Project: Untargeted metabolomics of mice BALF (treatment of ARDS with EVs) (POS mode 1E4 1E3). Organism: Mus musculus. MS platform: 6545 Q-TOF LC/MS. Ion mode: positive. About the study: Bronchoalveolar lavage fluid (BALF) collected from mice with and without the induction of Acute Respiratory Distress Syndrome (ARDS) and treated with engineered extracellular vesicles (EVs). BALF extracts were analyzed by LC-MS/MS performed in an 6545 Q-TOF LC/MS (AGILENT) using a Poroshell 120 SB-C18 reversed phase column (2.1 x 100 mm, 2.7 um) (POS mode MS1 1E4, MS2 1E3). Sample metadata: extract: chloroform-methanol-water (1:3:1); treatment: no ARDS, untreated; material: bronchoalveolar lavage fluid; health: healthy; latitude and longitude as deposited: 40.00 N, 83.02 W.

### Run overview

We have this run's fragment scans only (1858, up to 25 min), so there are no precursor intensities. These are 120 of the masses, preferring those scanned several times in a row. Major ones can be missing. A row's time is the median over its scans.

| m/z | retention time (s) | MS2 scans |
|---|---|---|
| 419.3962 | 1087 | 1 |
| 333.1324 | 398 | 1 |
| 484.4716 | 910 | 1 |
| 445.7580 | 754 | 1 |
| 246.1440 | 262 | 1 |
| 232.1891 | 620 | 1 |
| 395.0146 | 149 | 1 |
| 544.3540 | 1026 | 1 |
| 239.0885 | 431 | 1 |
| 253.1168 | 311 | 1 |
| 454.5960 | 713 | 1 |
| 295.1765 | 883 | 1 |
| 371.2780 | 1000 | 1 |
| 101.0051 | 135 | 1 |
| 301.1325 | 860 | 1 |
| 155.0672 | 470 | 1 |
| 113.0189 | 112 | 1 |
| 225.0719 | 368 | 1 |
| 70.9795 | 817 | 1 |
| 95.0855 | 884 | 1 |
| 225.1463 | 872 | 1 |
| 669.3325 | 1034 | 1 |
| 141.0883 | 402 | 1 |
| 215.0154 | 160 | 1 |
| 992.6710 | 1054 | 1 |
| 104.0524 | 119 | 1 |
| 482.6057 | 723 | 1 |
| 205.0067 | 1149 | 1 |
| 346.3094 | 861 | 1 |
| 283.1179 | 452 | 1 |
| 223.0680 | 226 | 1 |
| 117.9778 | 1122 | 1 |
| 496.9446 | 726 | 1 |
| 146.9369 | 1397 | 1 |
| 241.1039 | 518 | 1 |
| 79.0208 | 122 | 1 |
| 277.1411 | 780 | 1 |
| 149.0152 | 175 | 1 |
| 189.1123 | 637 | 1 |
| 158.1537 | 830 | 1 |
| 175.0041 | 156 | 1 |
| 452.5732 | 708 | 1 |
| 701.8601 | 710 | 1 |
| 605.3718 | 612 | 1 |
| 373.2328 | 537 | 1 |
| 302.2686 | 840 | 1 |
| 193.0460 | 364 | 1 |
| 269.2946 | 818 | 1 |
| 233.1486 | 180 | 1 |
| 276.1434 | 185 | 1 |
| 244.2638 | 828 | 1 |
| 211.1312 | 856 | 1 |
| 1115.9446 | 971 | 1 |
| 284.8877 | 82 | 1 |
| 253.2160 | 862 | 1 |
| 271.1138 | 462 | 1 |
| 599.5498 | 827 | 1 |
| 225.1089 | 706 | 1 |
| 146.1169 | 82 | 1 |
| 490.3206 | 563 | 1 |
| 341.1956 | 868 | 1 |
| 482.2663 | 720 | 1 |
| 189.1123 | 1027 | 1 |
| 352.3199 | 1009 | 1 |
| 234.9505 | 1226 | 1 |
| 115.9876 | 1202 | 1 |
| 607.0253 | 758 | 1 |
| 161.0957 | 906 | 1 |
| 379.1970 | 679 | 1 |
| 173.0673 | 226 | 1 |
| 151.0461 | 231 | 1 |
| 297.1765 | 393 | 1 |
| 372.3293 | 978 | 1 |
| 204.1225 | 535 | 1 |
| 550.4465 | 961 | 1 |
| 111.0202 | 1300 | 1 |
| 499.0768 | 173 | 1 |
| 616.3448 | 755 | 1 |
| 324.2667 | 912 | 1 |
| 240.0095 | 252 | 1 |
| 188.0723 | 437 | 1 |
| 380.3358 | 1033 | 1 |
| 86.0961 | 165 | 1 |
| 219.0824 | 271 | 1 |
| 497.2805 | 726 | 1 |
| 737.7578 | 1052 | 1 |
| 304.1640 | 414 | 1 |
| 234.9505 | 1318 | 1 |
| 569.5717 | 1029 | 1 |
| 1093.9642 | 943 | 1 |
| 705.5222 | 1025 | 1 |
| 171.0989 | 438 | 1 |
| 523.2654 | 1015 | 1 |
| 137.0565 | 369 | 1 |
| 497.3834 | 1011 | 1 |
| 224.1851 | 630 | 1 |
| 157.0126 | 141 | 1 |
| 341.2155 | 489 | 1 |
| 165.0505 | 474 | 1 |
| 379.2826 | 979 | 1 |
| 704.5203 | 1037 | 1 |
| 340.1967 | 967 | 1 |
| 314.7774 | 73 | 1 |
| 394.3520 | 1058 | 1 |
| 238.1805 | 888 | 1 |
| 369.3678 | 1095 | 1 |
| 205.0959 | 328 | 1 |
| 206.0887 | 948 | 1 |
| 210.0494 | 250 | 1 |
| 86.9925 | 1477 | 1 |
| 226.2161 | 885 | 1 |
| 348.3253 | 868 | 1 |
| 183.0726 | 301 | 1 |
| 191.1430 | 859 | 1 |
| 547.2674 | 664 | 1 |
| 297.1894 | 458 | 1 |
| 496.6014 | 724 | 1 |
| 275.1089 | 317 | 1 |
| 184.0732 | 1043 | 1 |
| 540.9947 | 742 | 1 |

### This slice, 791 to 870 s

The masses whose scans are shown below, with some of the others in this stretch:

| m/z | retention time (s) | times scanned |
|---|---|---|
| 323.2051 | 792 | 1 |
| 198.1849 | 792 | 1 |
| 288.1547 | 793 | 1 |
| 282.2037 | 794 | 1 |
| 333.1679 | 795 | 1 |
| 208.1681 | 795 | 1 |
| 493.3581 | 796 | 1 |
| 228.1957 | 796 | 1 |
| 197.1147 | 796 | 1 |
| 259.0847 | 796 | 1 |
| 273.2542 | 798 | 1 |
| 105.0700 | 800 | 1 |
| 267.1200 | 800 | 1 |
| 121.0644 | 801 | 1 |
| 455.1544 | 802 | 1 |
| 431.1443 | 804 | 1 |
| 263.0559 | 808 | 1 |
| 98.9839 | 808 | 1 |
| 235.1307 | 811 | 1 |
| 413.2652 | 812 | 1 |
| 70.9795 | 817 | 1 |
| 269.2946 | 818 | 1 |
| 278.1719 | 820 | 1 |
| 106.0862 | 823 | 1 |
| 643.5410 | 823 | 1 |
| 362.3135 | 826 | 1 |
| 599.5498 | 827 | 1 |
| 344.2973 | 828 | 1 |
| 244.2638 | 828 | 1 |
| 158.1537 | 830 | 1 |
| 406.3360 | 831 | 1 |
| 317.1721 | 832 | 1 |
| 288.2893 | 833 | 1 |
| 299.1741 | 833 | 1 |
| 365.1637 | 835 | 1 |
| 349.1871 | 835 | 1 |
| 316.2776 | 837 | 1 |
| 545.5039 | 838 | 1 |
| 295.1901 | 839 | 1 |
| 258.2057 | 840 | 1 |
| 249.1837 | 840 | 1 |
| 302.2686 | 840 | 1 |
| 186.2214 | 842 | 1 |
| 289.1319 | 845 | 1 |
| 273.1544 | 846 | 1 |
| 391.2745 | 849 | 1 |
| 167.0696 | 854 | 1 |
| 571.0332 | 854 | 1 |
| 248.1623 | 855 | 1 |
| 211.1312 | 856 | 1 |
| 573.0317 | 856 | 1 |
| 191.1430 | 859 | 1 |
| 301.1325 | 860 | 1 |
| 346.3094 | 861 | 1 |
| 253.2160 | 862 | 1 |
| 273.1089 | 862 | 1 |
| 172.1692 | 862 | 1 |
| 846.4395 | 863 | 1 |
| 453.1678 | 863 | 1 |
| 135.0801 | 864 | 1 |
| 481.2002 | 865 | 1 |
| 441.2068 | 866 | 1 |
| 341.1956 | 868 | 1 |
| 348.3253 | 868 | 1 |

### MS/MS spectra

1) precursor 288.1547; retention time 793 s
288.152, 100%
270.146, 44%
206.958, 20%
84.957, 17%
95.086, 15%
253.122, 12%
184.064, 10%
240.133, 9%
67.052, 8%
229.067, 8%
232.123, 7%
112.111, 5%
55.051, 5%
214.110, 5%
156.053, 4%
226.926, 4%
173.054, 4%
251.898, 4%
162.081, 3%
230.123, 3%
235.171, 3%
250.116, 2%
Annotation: No formula scored well. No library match.

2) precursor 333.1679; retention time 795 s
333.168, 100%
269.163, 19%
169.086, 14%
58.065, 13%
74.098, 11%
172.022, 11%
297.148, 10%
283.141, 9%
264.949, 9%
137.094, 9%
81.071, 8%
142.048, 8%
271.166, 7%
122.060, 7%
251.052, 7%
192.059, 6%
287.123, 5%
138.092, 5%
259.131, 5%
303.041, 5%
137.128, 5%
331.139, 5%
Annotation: Precursor loses 2 H2O to 297.148. No formula scored well. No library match.

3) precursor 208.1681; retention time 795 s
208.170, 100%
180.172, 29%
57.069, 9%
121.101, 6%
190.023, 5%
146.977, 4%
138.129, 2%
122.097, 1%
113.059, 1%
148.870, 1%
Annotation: Precursor loses CO to 180.172. No formula scored well. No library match.

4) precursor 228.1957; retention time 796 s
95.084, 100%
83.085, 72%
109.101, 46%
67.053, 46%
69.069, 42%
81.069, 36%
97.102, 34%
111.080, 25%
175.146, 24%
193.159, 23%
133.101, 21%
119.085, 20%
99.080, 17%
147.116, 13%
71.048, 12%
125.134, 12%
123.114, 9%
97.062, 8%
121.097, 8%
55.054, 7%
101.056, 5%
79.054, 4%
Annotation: Composition C13H26NO2+; not identified further. Confidence 1.00.
Annotated peaks:
- m/z 193.159 C13H21O+ (H2O + NH3 lost)
- m/z 147.116 C11H15+
- m/z 133.101 C10H13+
- m/z 119.085 C9H11+
- m/z 111.080 C7H11O+ (C6H15NO lost)
- m/z 109.101 C8H13+ (C5H13NO2 lost)
- m/z 99.080 C6H11O+ (C7H15NO lost)
- m/z 97.102 C7H13+ (C6H13NO2 lost)
- m/z 95.084 C7H11+ (C6H15NO2 lost)
- m/z 83.085 C6H11+ (C7H15NO2 lost)
- m/z 81.069 C6H9+ (C7H17NO2 lost)
- m/z 71.048 C4H7O+ (C9H19NO lost)
- m/z 69.069 C5H9+ (C8H17NO2 lost)
- m/z 67.053 C5H7+ (C8H19NO2 lost)
- m/z 55.054 C4H7+ (C9H19NO2 lost)

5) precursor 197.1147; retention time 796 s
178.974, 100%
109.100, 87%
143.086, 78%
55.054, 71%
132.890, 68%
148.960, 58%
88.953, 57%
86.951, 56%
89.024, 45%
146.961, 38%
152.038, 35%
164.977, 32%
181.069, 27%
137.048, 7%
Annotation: No formula scored well. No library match.

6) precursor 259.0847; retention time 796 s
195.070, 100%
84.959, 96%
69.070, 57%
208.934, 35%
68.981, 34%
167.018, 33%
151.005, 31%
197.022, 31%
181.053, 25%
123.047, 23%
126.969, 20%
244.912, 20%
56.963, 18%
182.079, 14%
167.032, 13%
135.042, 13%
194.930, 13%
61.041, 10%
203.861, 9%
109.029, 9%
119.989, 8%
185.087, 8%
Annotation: No formula scored well. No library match.

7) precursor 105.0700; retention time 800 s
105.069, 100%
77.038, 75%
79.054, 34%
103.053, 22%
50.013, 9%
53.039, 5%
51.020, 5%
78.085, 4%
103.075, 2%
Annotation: Composition C8H9+; not identified further. Confidence 1.00.
Annotated peaks:
- m/z 105.069 C8H9+ precursor
- m/z 79.054 C6H7+ (C2H2 lost)
- m/z 77.038 C6H5+ (C2H4 lost)
- m/z 53.039 C4H5+ (C4H4 lost)

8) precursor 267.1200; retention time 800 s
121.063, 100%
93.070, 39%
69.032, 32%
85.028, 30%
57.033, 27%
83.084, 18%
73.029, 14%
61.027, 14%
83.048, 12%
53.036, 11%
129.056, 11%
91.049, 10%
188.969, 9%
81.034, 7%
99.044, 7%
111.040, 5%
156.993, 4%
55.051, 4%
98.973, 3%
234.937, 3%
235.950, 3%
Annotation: Composition C14H19O5+; not identified further. Confidence 1.00.
Possible structures for C14H20O6 [M+H-H2O]+ (probability):
- 6% Cc1ccc(C2OC(CO)C(O)C(C(O)CO)O2)cc1
- 6% Cc1ccc(C2OCC(O)C(C(O)C(O)CO)O2)cc1
- 88% other
Annotated peaks:
- m/z 121.063 C8H9O+ (C6H10O4 lost)
- m/z 99.044 C5H7O2+ (C9H12O3 lost)
- m/z 93.070 C7H9+ (C7H10O5 lost)
- m/z 85.028 C4H5O2+ (C10H14O3 lost)
- m/z 83.048 C5H7O+ (C9H12O4 lost)
- m/z 81.034 C5H5O+ (C9H14O4 lost)
- m/z 73.029 C3H5O2+ (C11H14O3 lost)
- m/z 69.032 C4H5O+ (C10H14O4 lost)
- m/z 61.027 C2H5O2+
- m/z 57.033 C3H5O+

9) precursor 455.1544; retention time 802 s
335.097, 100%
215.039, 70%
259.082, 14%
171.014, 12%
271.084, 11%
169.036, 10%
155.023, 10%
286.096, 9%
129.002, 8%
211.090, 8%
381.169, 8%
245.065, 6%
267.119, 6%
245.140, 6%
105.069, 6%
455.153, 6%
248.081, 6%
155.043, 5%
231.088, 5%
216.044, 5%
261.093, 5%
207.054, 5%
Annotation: Ranked ion formulas (unconfirmed): C22H23N4O7+, score 0.13. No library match.

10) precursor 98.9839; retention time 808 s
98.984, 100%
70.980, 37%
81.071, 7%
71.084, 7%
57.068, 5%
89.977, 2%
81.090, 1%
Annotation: Reads as inorganic or metal-containing ion. Confidence 0.80.

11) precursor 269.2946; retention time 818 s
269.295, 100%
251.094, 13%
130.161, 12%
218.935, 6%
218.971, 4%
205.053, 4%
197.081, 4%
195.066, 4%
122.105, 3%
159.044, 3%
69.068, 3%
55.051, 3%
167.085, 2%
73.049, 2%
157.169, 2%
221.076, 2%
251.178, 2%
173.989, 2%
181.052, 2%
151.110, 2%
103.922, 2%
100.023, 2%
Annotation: No formula scored well. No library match.

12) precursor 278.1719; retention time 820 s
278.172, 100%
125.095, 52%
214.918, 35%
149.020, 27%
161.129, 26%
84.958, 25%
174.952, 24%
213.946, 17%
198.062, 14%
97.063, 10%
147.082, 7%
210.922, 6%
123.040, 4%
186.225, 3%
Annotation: Best ion formula, uncertain: C14H25NNaO3+.

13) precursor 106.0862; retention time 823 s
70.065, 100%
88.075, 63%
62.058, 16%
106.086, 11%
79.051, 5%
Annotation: Best structure, with high confidence: Diethanolamine, OCCNCCO (C4H11NO2, [M+H]+). Confidence 0.94. Class: Organonitrogen compounds.
Possible structures for C4H11NO2 [M+H]+ (probability):
- 94% Diethanolamine, OCCNCCO
- 6% other
Annotated peaks:
- m/z 106.086 C4H12NO2+ precursor
- m/z 88.075 C4H10NO+ (H2O lost)
- m/z 70.065 C4H8N+ (2 H2O lost)

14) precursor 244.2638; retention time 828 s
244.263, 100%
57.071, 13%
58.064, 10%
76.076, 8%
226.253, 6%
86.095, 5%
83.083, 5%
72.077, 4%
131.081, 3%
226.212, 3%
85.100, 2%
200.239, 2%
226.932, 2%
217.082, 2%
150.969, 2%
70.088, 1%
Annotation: Best ion formula, uncertain: C15H34NO+. This scan alone may not settle the call.

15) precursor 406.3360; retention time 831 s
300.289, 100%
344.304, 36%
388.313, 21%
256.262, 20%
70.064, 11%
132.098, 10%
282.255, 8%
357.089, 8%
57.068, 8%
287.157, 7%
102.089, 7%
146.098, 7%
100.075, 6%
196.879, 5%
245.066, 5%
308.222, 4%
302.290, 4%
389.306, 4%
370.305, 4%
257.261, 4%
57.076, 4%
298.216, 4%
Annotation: No formula scored well. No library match.

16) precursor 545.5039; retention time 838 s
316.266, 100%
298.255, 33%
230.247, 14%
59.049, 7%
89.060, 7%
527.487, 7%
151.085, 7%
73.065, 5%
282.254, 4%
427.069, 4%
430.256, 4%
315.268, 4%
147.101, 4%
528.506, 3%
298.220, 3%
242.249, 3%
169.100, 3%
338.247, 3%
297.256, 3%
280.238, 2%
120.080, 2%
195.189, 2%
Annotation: No formula scored well. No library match.

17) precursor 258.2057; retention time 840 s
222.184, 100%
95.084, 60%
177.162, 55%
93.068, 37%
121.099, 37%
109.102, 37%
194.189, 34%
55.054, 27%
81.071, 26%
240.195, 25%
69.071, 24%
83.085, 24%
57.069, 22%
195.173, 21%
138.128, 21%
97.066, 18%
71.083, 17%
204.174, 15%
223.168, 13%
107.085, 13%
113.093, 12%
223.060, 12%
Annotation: Composition C14H28NO3+; not identified further. Confidence 1.00.
Annotated peaks:
- m/z 240.195 C14H26NO2+ (H2O lost)
- m/z 223.168 C14H23O2+ (H2O + NH3 lost)
- m/z 222.184 C14H24NO+ (2 H2O lost)
- m/z 204.174 C14H22N+ (3 H2O lost)
- m/z 195.173 C13H23O+ (CH5NO2 lost)
- m/z 194.189 C13H24N+ (CH2O2 + H2O lost)
- m/z 177.162 C13H21+
- m/z 138.128 C9H16N+ (C5H12O3 lost)
- m/z 109.102 C8H13+ (C6H15NO3 lost)
- m/z 107.085 C8H11+
- m/z 95.084 C7H11+ (C7H17NO3 lost)
- m/z 83.085 C6H11+ (C8H17NO3 lost)
- m/z 81.071 C6H9+ (C8H19NO3 lost)
- m/z 69.071 C5H9+ (C9H19NO3 lost)
- m/z 57.069 C4H9+
- m/z 55.054 C4H7+

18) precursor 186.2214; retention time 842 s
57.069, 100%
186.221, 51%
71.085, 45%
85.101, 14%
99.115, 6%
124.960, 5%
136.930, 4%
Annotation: Composition C12H28N+; not identified further. Confidence 1.00. Class: Organonitrogen compounds.
Annotated peaks:
- m/z 186.221 C12H28N+ precursor
- m/z 99.115 C7H15+ (C5H13N lost)
- m/z 85.101 C6H13+ (C6H15N lost)
- m/z 71.085 C5H11+ (C7H17N lost)
- m/z 57.069 C4H9+ (C8H19N lost)

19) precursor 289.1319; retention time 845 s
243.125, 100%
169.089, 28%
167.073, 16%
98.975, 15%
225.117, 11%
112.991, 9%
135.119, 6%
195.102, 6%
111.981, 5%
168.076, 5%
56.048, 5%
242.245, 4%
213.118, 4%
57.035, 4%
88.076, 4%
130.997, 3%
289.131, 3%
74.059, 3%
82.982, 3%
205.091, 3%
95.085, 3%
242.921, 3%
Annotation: Precursor loses CH2O2 to 243.125, CH2O2 + H2O to 225.117. No formula scored well. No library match.

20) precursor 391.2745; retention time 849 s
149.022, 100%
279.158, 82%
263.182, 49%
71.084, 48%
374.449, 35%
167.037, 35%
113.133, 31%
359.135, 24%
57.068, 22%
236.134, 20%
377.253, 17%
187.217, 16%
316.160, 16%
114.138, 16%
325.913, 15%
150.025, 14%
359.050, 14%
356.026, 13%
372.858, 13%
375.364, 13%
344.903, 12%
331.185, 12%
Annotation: No formula scored well. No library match.

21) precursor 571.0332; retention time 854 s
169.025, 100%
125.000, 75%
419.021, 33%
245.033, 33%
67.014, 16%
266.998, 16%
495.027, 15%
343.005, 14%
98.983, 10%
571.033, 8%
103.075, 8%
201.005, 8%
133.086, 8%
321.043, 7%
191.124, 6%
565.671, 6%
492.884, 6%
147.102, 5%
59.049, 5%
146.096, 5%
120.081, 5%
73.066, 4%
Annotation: Likely formula C16H32Cl4O9P2 ([M+H]+, ion C16H33Cl4O9P2+). Confidence 0.75. Class: Organic phosphoric acids and derivatives.
Possible structures for C16H32Cl4O9P2 [M+H]+ (probability):
- 22% CC(Cl)COP(=O)(OCCOCCOP(=O)(OCC(C)Cl)OCC(C)Cl)OCC(C)Cl
- 19% CC(CCl)OP(=O)(OCCOCCOP(=O)(OC(C)CCl)OC(C)CCl)OC(C)CCl
- 4% O=P(OCCCCl)(OCCCCl)OCCOCCOP(=O)(OCCCCl)OCCCCl
- 55% other
Annotated peaks:
- m/z 571.033 C16H33Cl4O9P2+ precursor
- m/z 201.005 C4H11O5P2+
- m/z 147.102 C7H15O3+
- m/z 133.086 C6H13O3+
- m/z 103.075 C5H11O2+
- m/z 98.983 H4O4P+
- m/z 59.049 C3H7O+

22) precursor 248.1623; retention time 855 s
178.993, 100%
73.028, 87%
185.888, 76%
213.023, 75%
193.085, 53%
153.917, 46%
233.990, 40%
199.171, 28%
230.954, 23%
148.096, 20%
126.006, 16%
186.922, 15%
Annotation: No formula scored well. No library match.

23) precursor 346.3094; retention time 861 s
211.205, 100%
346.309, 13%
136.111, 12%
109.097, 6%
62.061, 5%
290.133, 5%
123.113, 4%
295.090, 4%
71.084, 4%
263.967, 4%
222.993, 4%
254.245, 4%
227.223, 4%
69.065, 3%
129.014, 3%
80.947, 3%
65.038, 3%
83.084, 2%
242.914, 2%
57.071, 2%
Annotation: Likely formula C23H40NO ([M]+, ion C23H40NO+). Confidence 0.94.
Possible structures for C23H40NO [M]+ (probability):
- 17% CCCCCCCCCCC(=O)CCC[N+](C)(C)Cc1ccccc1 (in silico)
- 83% other
Annotated peaks:
- m/z 346.309 C23H40NO+ precursor
- m/z 211.205 C14H27O+ (C9H13N lost)
- m/z 136.111 C9H14N+
- m/z 71.084 C5H11+
- m/z 62.061 C2H8NO+

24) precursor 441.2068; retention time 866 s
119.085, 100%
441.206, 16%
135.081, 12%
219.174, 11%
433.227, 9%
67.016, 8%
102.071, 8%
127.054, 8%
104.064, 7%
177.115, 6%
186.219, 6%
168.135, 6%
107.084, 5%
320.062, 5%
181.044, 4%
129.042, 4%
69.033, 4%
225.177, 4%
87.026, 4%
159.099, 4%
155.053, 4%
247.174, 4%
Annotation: Level 4: C19H30FN6O3S+.
Annotated peaks:
- m/z 441.206 C19H30FN6O3S+ precursor
- m/z 225.177 C13H22FN2+
- m/z 135.081 C6H12FO2+
- m/z 107.084 C8H11+
- m/z 102.071 C5H9FN+
- m/z 69.033 C4H5O+

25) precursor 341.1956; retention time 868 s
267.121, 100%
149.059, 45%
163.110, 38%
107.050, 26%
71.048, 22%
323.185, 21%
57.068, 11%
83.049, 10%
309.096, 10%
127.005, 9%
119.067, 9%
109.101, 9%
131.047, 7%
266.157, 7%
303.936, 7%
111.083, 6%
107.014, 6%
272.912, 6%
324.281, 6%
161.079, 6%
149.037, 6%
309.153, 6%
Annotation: Likely formula C18H28O6 ([M+H]+, ion C18H29O6+). Confidence 0.94. Class: Benzene and substituted derivatives.
Possible structures for C18H28O6 [M+H]+ (probability):
- 21% CC(C)(C)c1cc(CCC(=O)OCC(CO)(CO)CO)ccc1O (in silico)
- 79% other
Annotated peaks:
- m/z 323.185 C18H27O5+ (H2O lost)
- m/z 267.121 C14H19O5+ (C4H10O lost)
- m/z 163.110 C11H15O+ (C7H14O5 lost)
- m/z 149.059 C9H9O2+ (C9H20O4 lost)
- m/z 109.101 C8H13+
- m/z 107.050 C7H7O+
- m/z 83.049 C5H7O+
- m/z 71.048 C4H7O+

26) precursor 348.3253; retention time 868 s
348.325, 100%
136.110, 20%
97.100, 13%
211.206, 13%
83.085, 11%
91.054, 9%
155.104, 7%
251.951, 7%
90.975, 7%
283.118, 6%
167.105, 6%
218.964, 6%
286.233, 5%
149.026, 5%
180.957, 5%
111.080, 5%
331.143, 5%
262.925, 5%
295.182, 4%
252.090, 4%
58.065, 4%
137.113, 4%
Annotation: No formula scored well. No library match.

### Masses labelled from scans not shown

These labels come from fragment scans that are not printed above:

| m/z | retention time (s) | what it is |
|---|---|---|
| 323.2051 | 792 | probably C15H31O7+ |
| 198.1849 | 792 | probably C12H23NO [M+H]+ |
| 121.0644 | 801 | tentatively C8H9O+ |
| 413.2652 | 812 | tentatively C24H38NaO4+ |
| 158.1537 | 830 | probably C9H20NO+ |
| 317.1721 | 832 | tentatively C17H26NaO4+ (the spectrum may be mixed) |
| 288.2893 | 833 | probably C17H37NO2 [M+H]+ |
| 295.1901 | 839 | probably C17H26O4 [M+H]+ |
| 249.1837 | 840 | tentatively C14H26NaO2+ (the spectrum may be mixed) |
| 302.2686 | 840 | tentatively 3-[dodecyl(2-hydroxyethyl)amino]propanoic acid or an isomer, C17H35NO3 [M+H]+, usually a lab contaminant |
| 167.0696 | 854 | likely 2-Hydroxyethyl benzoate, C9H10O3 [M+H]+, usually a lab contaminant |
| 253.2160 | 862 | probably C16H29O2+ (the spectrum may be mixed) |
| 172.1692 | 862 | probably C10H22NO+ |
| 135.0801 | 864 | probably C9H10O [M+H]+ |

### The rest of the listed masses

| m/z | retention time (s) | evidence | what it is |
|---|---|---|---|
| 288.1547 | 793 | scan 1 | unknown |
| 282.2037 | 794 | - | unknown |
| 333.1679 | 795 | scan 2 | unknown |
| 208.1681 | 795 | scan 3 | unknown |
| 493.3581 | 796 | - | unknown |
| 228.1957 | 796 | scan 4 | C13H26NO2+ |
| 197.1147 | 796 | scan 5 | unknown |
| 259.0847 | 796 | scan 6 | unknown |
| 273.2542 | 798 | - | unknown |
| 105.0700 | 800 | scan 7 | C8H9+ |
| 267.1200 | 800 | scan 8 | C14H19O5+ |
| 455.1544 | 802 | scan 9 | unknown |
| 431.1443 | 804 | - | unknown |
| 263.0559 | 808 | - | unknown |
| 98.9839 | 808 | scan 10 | probably an inorganic or metal-containing ion |
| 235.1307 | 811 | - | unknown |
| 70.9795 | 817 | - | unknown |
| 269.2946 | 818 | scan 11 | unknown |
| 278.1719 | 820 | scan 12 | tentatively C14H25NNaO3+ |
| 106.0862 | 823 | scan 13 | Diethanolamine, C4H11NO2 [M+H]+, usually a lab contaminant |
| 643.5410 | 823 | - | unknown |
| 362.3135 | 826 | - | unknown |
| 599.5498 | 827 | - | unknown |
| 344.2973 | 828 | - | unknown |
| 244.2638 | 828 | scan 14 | tentatively C15H34NO+ |
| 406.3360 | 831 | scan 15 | unknown |
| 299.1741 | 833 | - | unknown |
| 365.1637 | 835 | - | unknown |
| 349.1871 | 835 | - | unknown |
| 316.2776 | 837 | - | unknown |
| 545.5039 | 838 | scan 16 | unknown |
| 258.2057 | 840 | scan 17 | C14H28NO3+ |
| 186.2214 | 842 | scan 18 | C12H28N+ |
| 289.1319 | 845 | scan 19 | unknown |
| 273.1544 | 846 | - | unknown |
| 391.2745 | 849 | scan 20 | unknown |
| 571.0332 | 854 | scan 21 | probably C16H32Cl4O9P2 [M+H]+ |
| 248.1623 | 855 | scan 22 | unknown |
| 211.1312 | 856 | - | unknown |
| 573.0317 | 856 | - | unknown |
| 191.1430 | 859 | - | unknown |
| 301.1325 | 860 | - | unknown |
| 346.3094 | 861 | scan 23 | probably C23H40NO [M]+ |
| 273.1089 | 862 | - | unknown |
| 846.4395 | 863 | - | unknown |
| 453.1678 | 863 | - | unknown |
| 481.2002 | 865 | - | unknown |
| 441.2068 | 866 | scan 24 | C19H30FN6O3S+ |
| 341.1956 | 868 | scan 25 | probably C18H28O6 [M+H]+ |
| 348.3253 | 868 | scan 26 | unknown |